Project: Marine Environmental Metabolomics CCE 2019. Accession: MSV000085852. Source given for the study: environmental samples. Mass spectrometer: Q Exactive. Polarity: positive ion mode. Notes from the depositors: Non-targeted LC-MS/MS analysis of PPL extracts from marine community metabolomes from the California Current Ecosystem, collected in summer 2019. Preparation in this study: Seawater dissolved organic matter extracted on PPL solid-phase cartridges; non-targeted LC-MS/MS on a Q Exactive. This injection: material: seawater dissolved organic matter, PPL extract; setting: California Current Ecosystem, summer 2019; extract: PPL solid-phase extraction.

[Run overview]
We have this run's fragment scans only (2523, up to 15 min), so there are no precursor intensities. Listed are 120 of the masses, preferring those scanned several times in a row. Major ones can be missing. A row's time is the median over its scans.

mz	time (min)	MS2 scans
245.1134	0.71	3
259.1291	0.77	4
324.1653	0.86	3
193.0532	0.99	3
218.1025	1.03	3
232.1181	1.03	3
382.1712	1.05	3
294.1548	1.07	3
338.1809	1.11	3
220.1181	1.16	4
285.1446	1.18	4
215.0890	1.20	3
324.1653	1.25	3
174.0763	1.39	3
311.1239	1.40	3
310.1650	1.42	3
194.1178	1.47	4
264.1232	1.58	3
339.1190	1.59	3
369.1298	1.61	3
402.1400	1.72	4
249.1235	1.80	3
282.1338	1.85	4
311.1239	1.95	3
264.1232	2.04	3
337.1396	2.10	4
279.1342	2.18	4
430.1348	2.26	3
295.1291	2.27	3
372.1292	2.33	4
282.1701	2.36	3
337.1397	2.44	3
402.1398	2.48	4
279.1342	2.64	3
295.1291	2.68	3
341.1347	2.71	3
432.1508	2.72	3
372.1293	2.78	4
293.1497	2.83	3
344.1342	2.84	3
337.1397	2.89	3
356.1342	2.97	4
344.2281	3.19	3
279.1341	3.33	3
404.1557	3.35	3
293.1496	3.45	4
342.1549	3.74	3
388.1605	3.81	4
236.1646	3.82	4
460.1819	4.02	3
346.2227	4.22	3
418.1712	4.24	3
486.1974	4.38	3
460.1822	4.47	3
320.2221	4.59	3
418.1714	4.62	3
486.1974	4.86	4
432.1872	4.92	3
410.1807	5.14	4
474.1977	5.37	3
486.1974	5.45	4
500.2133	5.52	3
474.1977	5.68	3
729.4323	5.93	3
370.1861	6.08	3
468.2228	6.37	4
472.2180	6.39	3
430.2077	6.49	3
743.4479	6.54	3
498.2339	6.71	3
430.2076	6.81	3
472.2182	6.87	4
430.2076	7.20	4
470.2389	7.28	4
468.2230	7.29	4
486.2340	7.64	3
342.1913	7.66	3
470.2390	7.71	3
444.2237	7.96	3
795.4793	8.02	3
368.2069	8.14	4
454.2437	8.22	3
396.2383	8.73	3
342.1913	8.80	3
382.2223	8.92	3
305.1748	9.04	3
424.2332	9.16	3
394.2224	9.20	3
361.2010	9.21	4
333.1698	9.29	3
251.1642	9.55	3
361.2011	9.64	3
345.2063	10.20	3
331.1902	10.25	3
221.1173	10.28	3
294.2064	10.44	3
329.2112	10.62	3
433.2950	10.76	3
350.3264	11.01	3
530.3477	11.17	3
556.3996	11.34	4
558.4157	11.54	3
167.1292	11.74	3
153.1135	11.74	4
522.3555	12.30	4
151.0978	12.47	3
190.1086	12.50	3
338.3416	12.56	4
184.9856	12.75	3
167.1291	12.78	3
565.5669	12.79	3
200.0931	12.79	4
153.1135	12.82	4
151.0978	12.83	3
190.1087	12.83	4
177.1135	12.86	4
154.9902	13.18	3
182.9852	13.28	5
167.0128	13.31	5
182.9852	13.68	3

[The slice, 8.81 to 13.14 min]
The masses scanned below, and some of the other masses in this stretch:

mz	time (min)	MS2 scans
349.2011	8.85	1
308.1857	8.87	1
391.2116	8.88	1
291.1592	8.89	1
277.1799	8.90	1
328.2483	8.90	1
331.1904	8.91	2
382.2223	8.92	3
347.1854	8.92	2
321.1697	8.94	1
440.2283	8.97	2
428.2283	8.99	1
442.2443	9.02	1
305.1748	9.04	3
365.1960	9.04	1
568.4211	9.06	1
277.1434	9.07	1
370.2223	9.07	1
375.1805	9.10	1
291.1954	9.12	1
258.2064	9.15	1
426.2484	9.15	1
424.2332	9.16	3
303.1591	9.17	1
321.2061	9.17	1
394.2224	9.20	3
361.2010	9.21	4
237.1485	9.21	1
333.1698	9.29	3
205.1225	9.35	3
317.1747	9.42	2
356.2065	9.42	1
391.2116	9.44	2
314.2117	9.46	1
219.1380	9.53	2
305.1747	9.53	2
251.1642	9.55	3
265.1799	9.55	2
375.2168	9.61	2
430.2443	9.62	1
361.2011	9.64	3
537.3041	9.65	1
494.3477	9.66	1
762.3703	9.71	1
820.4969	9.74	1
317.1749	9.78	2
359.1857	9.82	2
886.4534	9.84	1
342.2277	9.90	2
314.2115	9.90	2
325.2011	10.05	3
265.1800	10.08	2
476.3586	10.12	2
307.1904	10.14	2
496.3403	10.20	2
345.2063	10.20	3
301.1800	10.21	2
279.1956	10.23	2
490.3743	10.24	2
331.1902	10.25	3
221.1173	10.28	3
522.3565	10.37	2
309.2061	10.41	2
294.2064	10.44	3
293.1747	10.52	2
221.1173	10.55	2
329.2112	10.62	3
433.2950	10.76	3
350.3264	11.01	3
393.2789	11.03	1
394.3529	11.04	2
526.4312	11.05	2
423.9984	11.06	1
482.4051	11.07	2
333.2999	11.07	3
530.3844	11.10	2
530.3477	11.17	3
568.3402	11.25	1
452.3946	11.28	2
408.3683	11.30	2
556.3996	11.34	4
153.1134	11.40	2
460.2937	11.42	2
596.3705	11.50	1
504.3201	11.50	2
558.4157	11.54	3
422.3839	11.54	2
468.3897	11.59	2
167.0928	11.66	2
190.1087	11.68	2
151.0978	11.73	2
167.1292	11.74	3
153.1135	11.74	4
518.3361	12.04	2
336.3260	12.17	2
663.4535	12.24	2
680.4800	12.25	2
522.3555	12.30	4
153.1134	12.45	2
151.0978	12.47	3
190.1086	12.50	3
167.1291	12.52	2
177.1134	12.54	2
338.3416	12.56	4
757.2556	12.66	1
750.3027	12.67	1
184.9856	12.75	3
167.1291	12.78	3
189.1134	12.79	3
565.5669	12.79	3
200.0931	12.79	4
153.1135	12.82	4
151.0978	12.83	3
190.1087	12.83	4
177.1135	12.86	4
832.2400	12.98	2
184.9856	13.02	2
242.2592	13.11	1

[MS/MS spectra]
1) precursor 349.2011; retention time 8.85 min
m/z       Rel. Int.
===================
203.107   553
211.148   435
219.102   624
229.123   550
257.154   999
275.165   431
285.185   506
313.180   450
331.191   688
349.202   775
Composition C20H29O5+; not identified further. Confidence 1.00.
Peak assignments: 349.202 precursor; 331.191 C20H27O4+; 313.180 C20H25O3+; 285.185 C19H25O2+; 275.165 C17H23O3+; 257.154 C17H21O2+; 229.123 C15H17O2+; 219.102 C13H15O3+; 211.148 C16H19+; 203.107 C13H15O2+

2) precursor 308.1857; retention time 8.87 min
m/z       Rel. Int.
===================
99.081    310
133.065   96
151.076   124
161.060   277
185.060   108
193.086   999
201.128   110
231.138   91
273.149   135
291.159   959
C17H26NO4+; most likely C17H22O4 as [M+NH4]+. No structure assigned. Confidence 0.99.
Peak assignments: 291.159 C17H23O4+; 273.149 C17H21O3+; 231.138 C15H19O2+; 201.128 C14H17O+; 193.086 C11H13O3+; 161.060 C10H9O2+; 151.076 C9H11O2+; 133.065 C9H9O+; 99.081 C6H11O+

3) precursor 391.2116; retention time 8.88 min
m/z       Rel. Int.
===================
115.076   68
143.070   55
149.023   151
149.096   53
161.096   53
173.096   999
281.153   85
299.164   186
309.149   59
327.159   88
Composition C22H31O6+; not identified further. Confidence 0.99.
Peak assignments: 327.159 C20H23O4+; 309.149 C20H21O3+; 299.164 C19H23O3+; 173.096 C12H13O+; 161.096 C11H13O+; 149.096 C10H13O+; 149.023 C8H5O3+; 143.070 C7H11O3+; 115.076 C6H11O2+

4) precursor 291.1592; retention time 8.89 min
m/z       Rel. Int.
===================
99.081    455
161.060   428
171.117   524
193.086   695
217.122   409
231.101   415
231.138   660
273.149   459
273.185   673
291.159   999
Elutes with scan 2, and together they fit one molecule, C17H22O4, as [M+NH4]+ there and [M+H]+ here. So this ion is probably C17H23O4+.
Peak assignments: 291.159 precursor; 273.149 C17H21O3+; 231.138 C15H19O2+; 193.086 C11H13O3+; 171.117 C13H15+; 161.060 C10H9O2+; 99.081 C6H11O+

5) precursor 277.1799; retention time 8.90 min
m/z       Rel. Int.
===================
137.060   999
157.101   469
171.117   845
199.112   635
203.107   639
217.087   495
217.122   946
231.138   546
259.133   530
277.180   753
Composition C17H25O3+; not identified further. A better scan would help confirm this. Confidence 0.98.
Peak assignments: 277.180 precursor; 231.138 C15H19O2+; 203.107 C13H15O2+; 199.112 C14H15O+; 171.117 C13H15+; 157.101 C12H13+; 137.060 C8H9O2+

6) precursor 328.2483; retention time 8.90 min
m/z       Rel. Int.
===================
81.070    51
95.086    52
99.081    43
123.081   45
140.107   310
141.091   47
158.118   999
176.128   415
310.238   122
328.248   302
Level 3: C18H33NO4 | [M+H]+ | CC(C)CC1NC(=O)CCCCCCCC(C)OC(=O)CC1O or isomer.
Peak assignments: 328.248 precursor; 176.128 C8H18NO3+; 158.118 C8H16NO2+; 140.107 C8H14NO+; 123.081 C8H11O+

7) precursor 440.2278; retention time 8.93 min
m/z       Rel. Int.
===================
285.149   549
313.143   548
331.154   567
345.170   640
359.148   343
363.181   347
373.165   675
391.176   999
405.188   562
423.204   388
C22H34NO8+; most likely C22H30O8 as [M+NH4]+. No structure assigned. Confidence 0.95.
Peak assignments: 423.204 C22H31O8+; 391.176 C21H27O7+; 373.165 C21H25O6+; 363.181 C20H27O6+; 345.170 C20H25O5+; 331.154 C19H23O5+; 313.143 C19H21O4+

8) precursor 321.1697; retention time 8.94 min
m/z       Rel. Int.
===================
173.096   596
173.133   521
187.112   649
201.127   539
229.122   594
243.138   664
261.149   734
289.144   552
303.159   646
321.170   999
C18H25O5+; most likely C18H24O5 as [M+H]+. No structure assigned. Confidence 0.85.
Peak assignments: 321.170 precursor; 303.159 C18H23O4+; 289.144 C17H21O4+; 261.149 C16H21O3+; 243.138 C16H19O2+; 201.127 C14H17O+; 187.112 C13H15O+; 173.133 C13H17+; 173.096 C12H13O+

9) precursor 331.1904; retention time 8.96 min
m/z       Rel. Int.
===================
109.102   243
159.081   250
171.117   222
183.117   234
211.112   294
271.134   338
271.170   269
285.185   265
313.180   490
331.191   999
Composition C20H27O4+; not identified further. Confidence 1.00.
Peak assignments: 331.191 precursor; 313.180 C20H25O3+; 285.185 C19H25O2+; 271.170 C18H23O2+; 271.134 C17H19O3+; 211.112 C15H15O+; 183.117 C14H15+; 171.117 C13H15+; 159.081 C11H11O+; 109.102 C8H13+

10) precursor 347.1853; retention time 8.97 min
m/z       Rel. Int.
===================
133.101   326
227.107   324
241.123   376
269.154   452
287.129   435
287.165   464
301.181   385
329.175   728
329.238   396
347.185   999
Composition C20H27O5+; not identified further. Confidence 1.00.
Peak assignments: 347.185 precursor; 329.175 C20H25O4+; 301.181 C19H25O3+; 287.165 C18H23O3+; 287.129 C17H19O4+; 269.154 C18H21O2+; 241.123 C16H17O2+; 227.107 C15H15O2+; 133.101 C10H13+

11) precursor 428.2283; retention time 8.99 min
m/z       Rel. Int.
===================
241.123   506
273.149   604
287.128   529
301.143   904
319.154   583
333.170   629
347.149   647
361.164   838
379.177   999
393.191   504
C21H34NO8+; most likely C21H30O8 as [M+NH4]+. No structure assigned. Confidence 0.95.
Peak assignments: 379.177 C20H27O7+; 347.149 C19H23O6+; 333.170 C19H25O5+; 319.154 C18H23O5+; 301.143 C18H21O4+

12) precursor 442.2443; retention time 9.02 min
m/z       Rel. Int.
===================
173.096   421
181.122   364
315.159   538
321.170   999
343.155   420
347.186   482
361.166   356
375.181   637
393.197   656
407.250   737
C22H36NO8+; most likely C22H32O8 as [M+NH4]+. No structure assigned. Confidence 0.95.
Peak assignments: 375.181 C21H27O6+; 361.166 C20H25O6+; 347.186 C20H27O5+; 343.155 C20H23O5+; 321.170 C18H25O5+; 315.159 C19H23O4+; 181.122 C11H17O2+; 173.096 C12H13O+

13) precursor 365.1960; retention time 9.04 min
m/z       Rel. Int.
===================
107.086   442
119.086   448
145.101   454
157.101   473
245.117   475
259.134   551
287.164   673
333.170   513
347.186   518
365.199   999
Composition C20H29O6+; not identified further. Confidence 0.99.
Peak assignments: 365.199 precursor; 347.186 C20H27O5+; 333.170 C19H25O5+; 287.164 C18H23O3+; 259.134 C16H19O3+; 245.117 C15H17O3+; 157.101 C12H13+; 145.101 C11H13+; 119.086 C9H11+; 107.086 C8H11+

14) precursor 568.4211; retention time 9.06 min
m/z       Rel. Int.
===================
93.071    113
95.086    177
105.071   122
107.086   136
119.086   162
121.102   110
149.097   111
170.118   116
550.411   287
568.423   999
Composition C32H58NO7+; not identified further. Confidence 0.97.
Peak assignments: 568.423 precursor; 550.411 C32H56NO6+; 170.118 C9H16NO2+; 149.097 C10H13O+; 121.102 C9H13+; 119.086 C9H11+; 107.086 C8H11+; 105.071 C8H9+; 95.086 C7H11+; 93.071 C7H9+

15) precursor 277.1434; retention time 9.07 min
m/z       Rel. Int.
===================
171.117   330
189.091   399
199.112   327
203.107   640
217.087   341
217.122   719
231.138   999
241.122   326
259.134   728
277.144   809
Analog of Psilostachyin B (C=C1C(=O)OC2C1CCC(C)=C1CCC(=O)OC12C); mass difference +14.0157, +CH2. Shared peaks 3, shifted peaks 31. Formula C16H20O4, [M+H]+. Treat the relationship as a lead only.
Peak assignments: 277.144 precursor; 259.134 C16H19O3+; 241.122 C16H17O2+; 231.138 C15H19O2+; 217.122 C14H17O2+; 217.087 C13H13O3+; 203.107 C13H15O2+; 199.112 C14H15O+; 189.091 C12H13O2+; 171.117 C13H15+

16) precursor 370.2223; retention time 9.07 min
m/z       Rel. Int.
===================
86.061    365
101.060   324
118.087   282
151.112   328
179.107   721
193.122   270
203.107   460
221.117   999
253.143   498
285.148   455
Composition C19H32NO6+; not identified further. Confidence 0.97.
Peak assignments: 221.117 C13H17O3+; 203.107 C13H15O2+; 193.122 C12H17O2+; 179.107 C11H15O2+; 151.112 C10H15O+; 101.060 C5H9O2+

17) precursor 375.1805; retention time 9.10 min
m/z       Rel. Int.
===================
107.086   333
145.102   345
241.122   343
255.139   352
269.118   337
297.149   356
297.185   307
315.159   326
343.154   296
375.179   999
Composition C21H27O6+; not identified further. Confidence 0.99.
Peak assignments: 375.179 precursor; 343.154 C20H23O5+; 297.185 C20H25O2+; 297.149 C19H21O3+; 269.118 C17H17O3+; 255.139 C17H19O2+; 145.102 C11H13+; 107.086 C8H11+

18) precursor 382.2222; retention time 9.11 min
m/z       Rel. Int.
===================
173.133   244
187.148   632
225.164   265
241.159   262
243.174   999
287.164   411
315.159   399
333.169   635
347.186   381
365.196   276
C20H32NO6+; most likely C20H28O6 as [M+NH4]+. No structure assigned. Confidence 0.99.
Peak assignments: 347.186 C20H27O5+; 287.164 C18H23O3+; 243.174 C17H23O+; 241.159 C17H21O+; 225.164 C17H21+; 187.148 C14H19+; 173.133 C13H17+

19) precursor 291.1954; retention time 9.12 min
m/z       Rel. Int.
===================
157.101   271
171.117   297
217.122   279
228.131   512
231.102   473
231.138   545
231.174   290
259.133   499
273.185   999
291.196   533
Composition C18H27O3+; not identified further. Confidence 1.00.
Peak assignments: 291.196 precursor; 273.185 C18H25O2+; 231.138 C15H19O2+; 171.117 C13H15+; 157.101 C12H13+

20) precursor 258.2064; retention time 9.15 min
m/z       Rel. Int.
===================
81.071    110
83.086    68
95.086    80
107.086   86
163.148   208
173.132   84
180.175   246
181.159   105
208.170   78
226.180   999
Composition C14H28NO3+; not identified further. Confidence 1.00.
Peak assignments: 226.180 C13H24NO2+; 208.170 C13H22NO+; 181.159 C12H21O+; 180.175 C12H22N+; 173.132 C13H17+; 163.148 C12H19+; 107.086 C8H11+; 95.086 C7H11+; 83.086 C6H11+; 81.071 C6H9+

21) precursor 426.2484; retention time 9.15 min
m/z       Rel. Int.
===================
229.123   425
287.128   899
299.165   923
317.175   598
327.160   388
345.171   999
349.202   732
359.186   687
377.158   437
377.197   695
C22H36NO7+; most likely C22H32O7 as [M+NH4]+. No structure assigned. Confidence 0.92.
Peak assignments: 377.197 C21H29O6+; 359.186 C21H27O5+; 349.202 C20H29O5+; 345.171 C20H25O5+; 327.160 C20H23O4+; 317.175 C19H25O4+; 299.165 C19H23O3+; 229.123 C15H17O2+

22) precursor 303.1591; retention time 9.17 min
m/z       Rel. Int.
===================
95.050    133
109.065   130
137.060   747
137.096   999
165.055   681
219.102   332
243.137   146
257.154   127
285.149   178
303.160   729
Composition C18H23O4+; not identified further. Confidence 1.00.
Peak assignments: 303.160 precursor; 285.149 C18H21O3+; 257.154 C17H21O2+; 219.102 C13H15O3+; 165.055 C9H9O3+; 137.096 C9H13O+; 137.060 C8H9O2+; 109.065 C7H9O+; 95.050 C6H7O+

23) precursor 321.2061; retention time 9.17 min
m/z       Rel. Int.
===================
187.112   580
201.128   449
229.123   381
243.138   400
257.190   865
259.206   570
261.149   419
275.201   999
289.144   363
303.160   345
C19H29O4+; most likely C19H28O4 as [M+H]+. No structure assigned. Confidence 0.83.
Peak assignments: 275.201 C18H27O2+; 261.149 C16H21O3+; 259.206 C18H27O+; 257.190 C18H25O+; 243.138 C16H19O2+; 201.128 C14H17O+; 187.112 C13H15O+

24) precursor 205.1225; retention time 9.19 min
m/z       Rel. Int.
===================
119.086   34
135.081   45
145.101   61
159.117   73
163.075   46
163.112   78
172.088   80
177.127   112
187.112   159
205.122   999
Composition C13H17O2+; not identified further. Confidence 1.00.
Peak assignments: 205.122 precursor; 187.112 C13H15O+; 177.127 C12H17O+; 172.088 C12H12O+•; 163.112 C11H15O+; 163.075 C10H11O2+; 159.117 C12H15+; 145.101 C11H13+; 135.081 C9H11O+; 119.086 C9H11+

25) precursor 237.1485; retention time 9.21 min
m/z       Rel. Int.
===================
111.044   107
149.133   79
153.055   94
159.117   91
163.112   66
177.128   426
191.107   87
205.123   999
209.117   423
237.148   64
Composition C14H21O3+; not identified further. Confidence 1.00.
Peak assignments: 237.148 precursor; 209.117 C12H17O3+; 205.123 C13H17O2+; 191.107 C12H15O2+; 177.128 C12H17O+; 163.112 C11H15O+; 159.117 C12H15+; 153.055 C8H9O3+; 149.133 C11H17+; 111.044 C6H7O2+

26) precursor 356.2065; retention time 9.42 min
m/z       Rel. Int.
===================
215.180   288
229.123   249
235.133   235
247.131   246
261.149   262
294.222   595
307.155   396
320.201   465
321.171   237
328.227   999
Tentative composition C18H30NO6+. This spectrum alone may not be enough to confirm it. Confidence 0.58.
Peak assignments: 321.171 C18H25O5+; 307.155 C17H23O5+; 261.149 C16H21O3+; 235.133 C14H19O3+; 229.123 C15H17O2+; 215.180 C16H23+

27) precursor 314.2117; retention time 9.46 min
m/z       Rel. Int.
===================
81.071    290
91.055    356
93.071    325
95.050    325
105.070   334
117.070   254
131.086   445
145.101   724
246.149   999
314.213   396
Composition C20H28NO2+; not identified further. Confidence 1.00.
Peak assignments: 314.213 precursor; 246.149 C15H20NO2+; 145.101 C11H13+; 131.086 C10H11+; 117.070 C9H9+; 105.070 C8H9+; 95.050 C6H7O+; 93.071 C7H9+; 91.055 C7H7+; 81.071 C6H9+

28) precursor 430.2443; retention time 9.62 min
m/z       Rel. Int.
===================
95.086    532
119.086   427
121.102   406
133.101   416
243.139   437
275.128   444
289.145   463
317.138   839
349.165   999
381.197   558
C21H36NO8+; most likely C21H32O8 as [M+NH4]+. No structure assigned. Confidence 0.93.
Peak assignments: 349.165 C19H25O6+; 133.101 C10H13+; 121.102 C9H13+; 119.086 C9H11+; 95.086 C7H11+

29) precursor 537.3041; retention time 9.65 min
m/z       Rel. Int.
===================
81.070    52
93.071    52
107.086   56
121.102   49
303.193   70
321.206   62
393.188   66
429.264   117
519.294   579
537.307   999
C27H46NaO9+; most likely C27H46O9 as [M+Na]+. No structure assigned. Confidence 0.96.
Peak assignments: 537.307 precursor; 519.294 C27H44NaO8+; 393.188 C19H30NaO7+; 321.206 C19H29O4+; 121.102 C9H13+; 107.086 C8H11+; 93.071 C7H9+; 81.070 C6H9+

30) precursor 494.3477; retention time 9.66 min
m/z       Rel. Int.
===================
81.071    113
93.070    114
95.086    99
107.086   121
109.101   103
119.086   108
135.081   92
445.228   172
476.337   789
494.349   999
Composition C28H48NO6+; not identified further. Confidence 0.91.
Peak assignments: 494.349 precursor; 476.337 C28H46NO5+; 135.081 C9H11O+; 119.086 C9H11+; 109.101 C8H13+; 107.086 C8H11+; 95.086 C7H11+; 93.070 C7H9+; 81.071 C6H9+

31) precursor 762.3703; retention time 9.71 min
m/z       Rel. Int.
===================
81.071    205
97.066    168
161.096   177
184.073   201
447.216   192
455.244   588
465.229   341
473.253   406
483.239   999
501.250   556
Low-mass fragments fit 97.066 C6H9O+, 81.071 C6H9+. Formula: undetermined. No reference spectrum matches.

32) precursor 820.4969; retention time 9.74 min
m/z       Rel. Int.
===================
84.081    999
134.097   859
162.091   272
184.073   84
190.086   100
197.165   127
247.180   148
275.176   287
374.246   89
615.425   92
Tentative composition C44H66N7O8+. Confidence 0.53.
Peak assignments: 615.425 C33H55N6O5+; 374.246 C21H32N3O3+; 275.176 C16H23N2O2+; 247.180 C13H21N5+•; 197.165 C11H21N2O+; 162.091 C10H12NO+; 134.097 C9H12N+; 84.081 C5H10N+

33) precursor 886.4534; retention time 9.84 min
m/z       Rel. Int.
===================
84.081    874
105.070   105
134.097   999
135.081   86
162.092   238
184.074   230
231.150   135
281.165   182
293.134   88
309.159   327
Low-mass fragments fit 135.081 C9H11O+, 134.097 C9H12N+, 105.070 C8H9+, 84.081 C5H10N+. Often a marker: 84.081 (lysine or pipecolate immonium); isomers are possible. Formula: undetermined. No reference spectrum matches.

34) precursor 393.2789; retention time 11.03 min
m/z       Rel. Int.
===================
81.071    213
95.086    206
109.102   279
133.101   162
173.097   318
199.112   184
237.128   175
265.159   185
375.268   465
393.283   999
Low-mass fragments fit 133.101 C10H13+, 109.102 C8H13+, 95.086 C7H11+, 81.071 C6H9+. Formula: undetermined. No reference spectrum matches.

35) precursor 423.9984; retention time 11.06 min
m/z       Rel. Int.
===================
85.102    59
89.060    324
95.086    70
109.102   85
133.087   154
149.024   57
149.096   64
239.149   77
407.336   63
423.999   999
Low-mass fragments fit 149.096 C10H13O+, 133.087 C6H13O3+, 109.102 C8H13+, 95.086 C7H11+, 89.060 C4H9O2+, 85.102 C6H13+. Often a marker: 133.087 (polyethylene glycol unit), 89.060 (polyethylene glycol unit); isomers are possible. Formula: undetermined. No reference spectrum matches.

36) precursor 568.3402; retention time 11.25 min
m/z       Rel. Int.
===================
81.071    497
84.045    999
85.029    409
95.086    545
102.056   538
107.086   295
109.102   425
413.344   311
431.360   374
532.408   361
C32H51KNO5+; most likely C32H51NO5 as [M+K]+. No structure assigned. Another ion of the same compound would help confirm this. Confidence 0.77.
Peak assignments: 413.344 C28H45O2+; 109.102 C8H13+; 107.086 C8H11+; 102.056 C4H8NO2+; 95.086 C7H11+; 85.029 C4H5O2+; 84.045 C4H6NO+; 81.071 C6H9+

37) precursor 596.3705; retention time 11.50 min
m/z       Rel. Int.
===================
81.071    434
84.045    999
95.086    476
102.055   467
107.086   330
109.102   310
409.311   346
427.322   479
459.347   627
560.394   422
Tentative composition C34H55KNO5+. Another ion of the same compound would help confirm this. Confidence 0.78.
Peak assignments: 459.347 C29H47O4+; 109.102 C8H13+; 107.086 C8H11+; 102.055 C4H8NO2+; 95.086 C7H11+; 84.045 C4H6NO+; 81.071 C6H9+

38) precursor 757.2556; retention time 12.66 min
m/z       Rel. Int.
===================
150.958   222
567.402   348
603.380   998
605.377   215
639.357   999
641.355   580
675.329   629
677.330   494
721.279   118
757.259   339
Formula: undetermined. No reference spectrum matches.

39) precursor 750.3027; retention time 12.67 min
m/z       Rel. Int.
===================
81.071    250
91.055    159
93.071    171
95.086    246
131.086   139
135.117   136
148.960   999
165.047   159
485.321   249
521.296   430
Low-mass fragments fit 135.117 C10H15+, 131.086 C10H11+, 95.086 C7H11+, 93.071 C7H9+, 91.055 C7H7+, 81.071 C6H9+. Often a marker: 91.055 (benzyl or tropylium); isomers are possible. Formula: undetermined. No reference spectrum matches.

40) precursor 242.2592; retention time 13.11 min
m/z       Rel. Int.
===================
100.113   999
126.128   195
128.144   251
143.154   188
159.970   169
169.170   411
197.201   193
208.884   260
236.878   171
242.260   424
C14H32N3+; most likely C14H31N3 as [M+H]+. No structure assigned. Confidence 0.86.
Peak assignments: 242.260 precursor; 197.201 C12H25N2+; 169.170 C10H21N2+; 143.154 C8H19N2+; 128.144 C8H18N+; 126.128 C8H16N+; 100.113 C6H14N+

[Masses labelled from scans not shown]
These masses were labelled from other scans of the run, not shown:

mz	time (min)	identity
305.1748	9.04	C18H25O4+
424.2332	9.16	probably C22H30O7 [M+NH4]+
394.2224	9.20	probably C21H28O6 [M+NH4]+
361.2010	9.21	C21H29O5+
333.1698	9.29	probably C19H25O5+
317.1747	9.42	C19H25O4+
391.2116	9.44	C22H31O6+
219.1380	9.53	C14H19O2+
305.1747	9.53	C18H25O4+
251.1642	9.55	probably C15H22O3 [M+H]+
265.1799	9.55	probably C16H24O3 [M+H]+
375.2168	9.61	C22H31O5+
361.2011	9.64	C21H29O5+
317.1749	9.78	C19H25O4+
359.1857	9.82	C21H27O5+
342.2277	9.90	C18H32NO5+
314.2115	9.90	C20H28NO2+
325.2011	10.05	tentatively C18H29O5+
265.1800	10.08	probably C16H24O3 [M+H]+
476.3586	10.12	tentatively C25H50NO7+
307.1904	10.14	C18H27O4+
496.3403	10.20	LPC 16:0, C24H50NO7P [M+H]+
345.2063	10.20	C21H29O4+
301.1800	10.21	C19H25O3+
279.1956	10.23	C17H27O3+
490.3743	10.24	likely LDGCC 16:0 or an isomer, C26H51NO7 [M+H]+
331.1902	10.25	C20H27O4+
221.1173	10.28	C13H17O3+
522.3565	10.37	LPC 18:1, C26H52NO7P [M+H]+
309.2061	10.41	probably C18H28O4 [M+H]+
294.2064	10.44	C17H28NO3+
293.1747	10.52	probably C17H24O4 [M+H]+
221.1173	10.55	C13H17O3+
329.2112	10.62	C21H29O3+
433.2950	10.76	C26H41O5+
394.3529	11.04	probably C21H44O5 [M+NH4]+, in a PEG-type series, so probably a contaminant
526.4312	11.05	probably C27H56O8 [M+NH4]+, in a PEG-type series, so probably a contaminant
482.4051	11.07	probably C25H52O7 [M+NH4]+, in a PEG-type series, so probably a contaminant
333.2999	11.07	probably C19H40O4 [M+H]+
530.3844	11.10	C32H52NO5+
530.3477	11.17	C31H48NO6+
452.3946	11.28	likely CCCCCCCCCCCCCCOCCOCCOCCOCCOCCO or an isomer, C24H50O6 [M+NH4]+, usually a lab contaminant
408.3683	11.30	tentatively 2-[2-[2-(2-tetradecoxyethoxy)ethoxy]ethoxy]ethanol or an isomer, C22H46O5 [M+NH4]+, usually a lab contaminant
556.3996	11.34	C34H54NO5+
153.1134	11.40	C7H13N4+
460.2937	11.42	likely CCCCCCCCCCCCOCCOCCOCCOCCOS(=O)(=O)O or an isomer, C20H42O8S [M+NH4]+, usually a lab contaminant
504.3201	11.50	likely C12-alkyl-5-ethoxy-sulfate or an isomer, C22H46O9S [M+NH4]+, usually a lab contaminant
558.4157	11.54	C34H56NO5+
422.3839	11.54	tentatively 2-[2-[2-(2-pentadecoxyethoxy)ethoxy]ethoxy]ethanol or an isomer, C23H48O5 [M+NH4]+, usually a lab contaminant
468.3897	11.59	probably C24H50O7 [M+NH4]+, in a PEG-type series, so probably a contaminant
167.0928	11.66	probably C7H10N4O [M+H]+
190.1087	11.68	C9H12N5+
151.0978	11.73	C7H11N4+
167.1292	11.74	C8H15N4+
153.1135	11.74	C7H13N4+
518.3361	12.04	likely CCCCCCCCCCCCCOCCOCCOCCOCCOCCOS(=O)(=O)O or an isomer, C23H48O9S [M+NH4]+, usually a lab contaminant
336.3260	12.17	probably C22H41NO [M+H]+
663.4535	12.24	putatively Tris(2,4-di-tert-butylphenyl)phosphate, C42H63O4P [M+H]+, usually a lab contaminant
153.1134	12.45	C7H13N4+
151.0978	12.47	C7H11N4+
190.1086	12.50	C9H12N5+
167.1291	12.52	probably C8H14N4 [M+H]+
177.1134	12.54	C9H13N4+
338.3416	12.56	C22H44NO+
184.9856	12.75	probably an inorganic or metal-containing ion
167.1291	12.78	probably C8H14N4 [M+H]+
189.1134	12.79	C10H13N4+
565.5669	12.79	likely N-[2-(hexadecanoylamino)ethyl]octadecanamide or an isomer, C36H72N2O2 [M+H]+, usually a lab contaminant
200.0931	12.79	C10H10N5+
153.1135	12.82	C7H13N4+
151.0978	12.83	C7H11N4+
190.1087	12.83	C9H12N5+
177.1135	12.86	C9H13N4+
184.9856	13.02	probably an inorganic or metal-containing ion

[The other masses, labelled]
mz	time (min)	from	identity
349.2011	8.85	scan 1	C20H29O5+
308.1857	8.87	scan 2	probably C17H22O4 [M+NH4]+
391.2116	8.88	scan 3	C22H31O6+
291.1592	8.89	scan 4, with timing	probably [M+H]+ of the molecule that gives 308.1857 (C17H22O4)
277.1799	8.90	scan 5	probably C17H25O3+
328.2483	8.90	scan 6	tentatively CC(C)CC1NC(=O)CCCCCCCC(C)OC(=O)CC1O or an isomer, C18H33NO4 [M+H]+
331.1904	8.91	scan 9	C20H27O4+
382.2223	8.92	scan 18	probably C20H28O6 [M+NH4]+
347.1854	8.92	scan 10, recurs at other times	C20H27O5+ (perhaps background, or a peak's tail)
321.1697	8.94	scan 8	probably C18H24O5 [M+H]+
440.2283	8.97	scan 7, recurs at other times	probably C22H30O8 [M+NH4]+ (perhaps background, or a peak's tail)
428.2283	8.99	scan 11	probably C21H30O8 [M+NH4]+
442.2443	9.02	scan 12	probably C22H32O8 [M+NH4]+
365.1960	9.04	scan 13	C20H29O6+
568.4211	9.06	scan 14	C32H58NO7+
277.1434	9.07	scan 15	probably C16H20O4 [M+H]+
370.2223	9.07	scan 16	C19H32NO6+
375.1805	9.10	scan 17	C21H27O6+
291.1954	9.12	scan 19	C18H27O3+
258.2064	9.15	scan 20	C14H28NO3+
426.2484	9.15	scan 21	probably C22H32O7 [M+NH4]+
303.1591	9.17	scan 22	C18H23O4+
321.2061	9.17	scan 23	probably C19H28O4 [M+H]+
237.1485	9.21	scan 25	C14H21O3+
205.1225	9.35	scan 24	C13H17O2+
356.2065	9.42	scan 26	tentatively C18H30NO6+
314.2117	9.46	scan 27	C20H28NO2+
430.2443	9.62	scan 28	probably C21H32O8 [M+NH4]+
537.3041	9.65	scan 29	probably C27H46O9 [M+Na]+
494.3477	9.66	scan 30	C28H48NO6+
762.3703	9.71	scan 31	unlabelled
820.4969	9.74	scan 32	tentatively C44H66N7O8+
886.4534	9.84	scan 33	unlabelled
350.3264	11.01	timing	probably [M+NH4]+ of the molecule that gives 333.2999 (C19H40O4)
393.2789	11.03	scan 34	unlabelled
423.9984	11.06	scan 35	unlabelled
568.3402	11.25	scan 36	probably C32H51NO5 [M+K]+
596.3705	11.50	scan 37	tentatively C34H55KNO5+
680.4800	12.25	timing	probably [M+NH4]+ of the molecule that gives 663.4535 (putatively Tris(2,4-di-tert-butylphenyl)phosphate), usually a lab contaminant
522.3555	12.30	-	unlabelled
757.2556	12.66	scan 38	unlabelled
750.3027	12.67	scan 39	unlabelled
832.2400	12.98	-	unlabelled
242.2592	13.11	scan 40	probably C14H31N3 [M+H]+

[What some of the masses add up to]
- At 8.87 min, 2 masses probably come from one molecule, C17H22O4: 308.1857 [M+NH4]+ and 291.1592 [M+H]+.
- At 11.07 min, 2 masses probably come from one molecule, C19H40O4: 333.2999 [M+H]+ and 350.3264 [M+NH4]+.
- At 12.24 min, 2 masses probably come from one molecule, putatively Tris(2,4-di-tert-butylphenyl)phosphate (C42H63O4P), usually a lab contaminant: 663.4535 [M+H]+ and 680.4800 [M+NH4]+.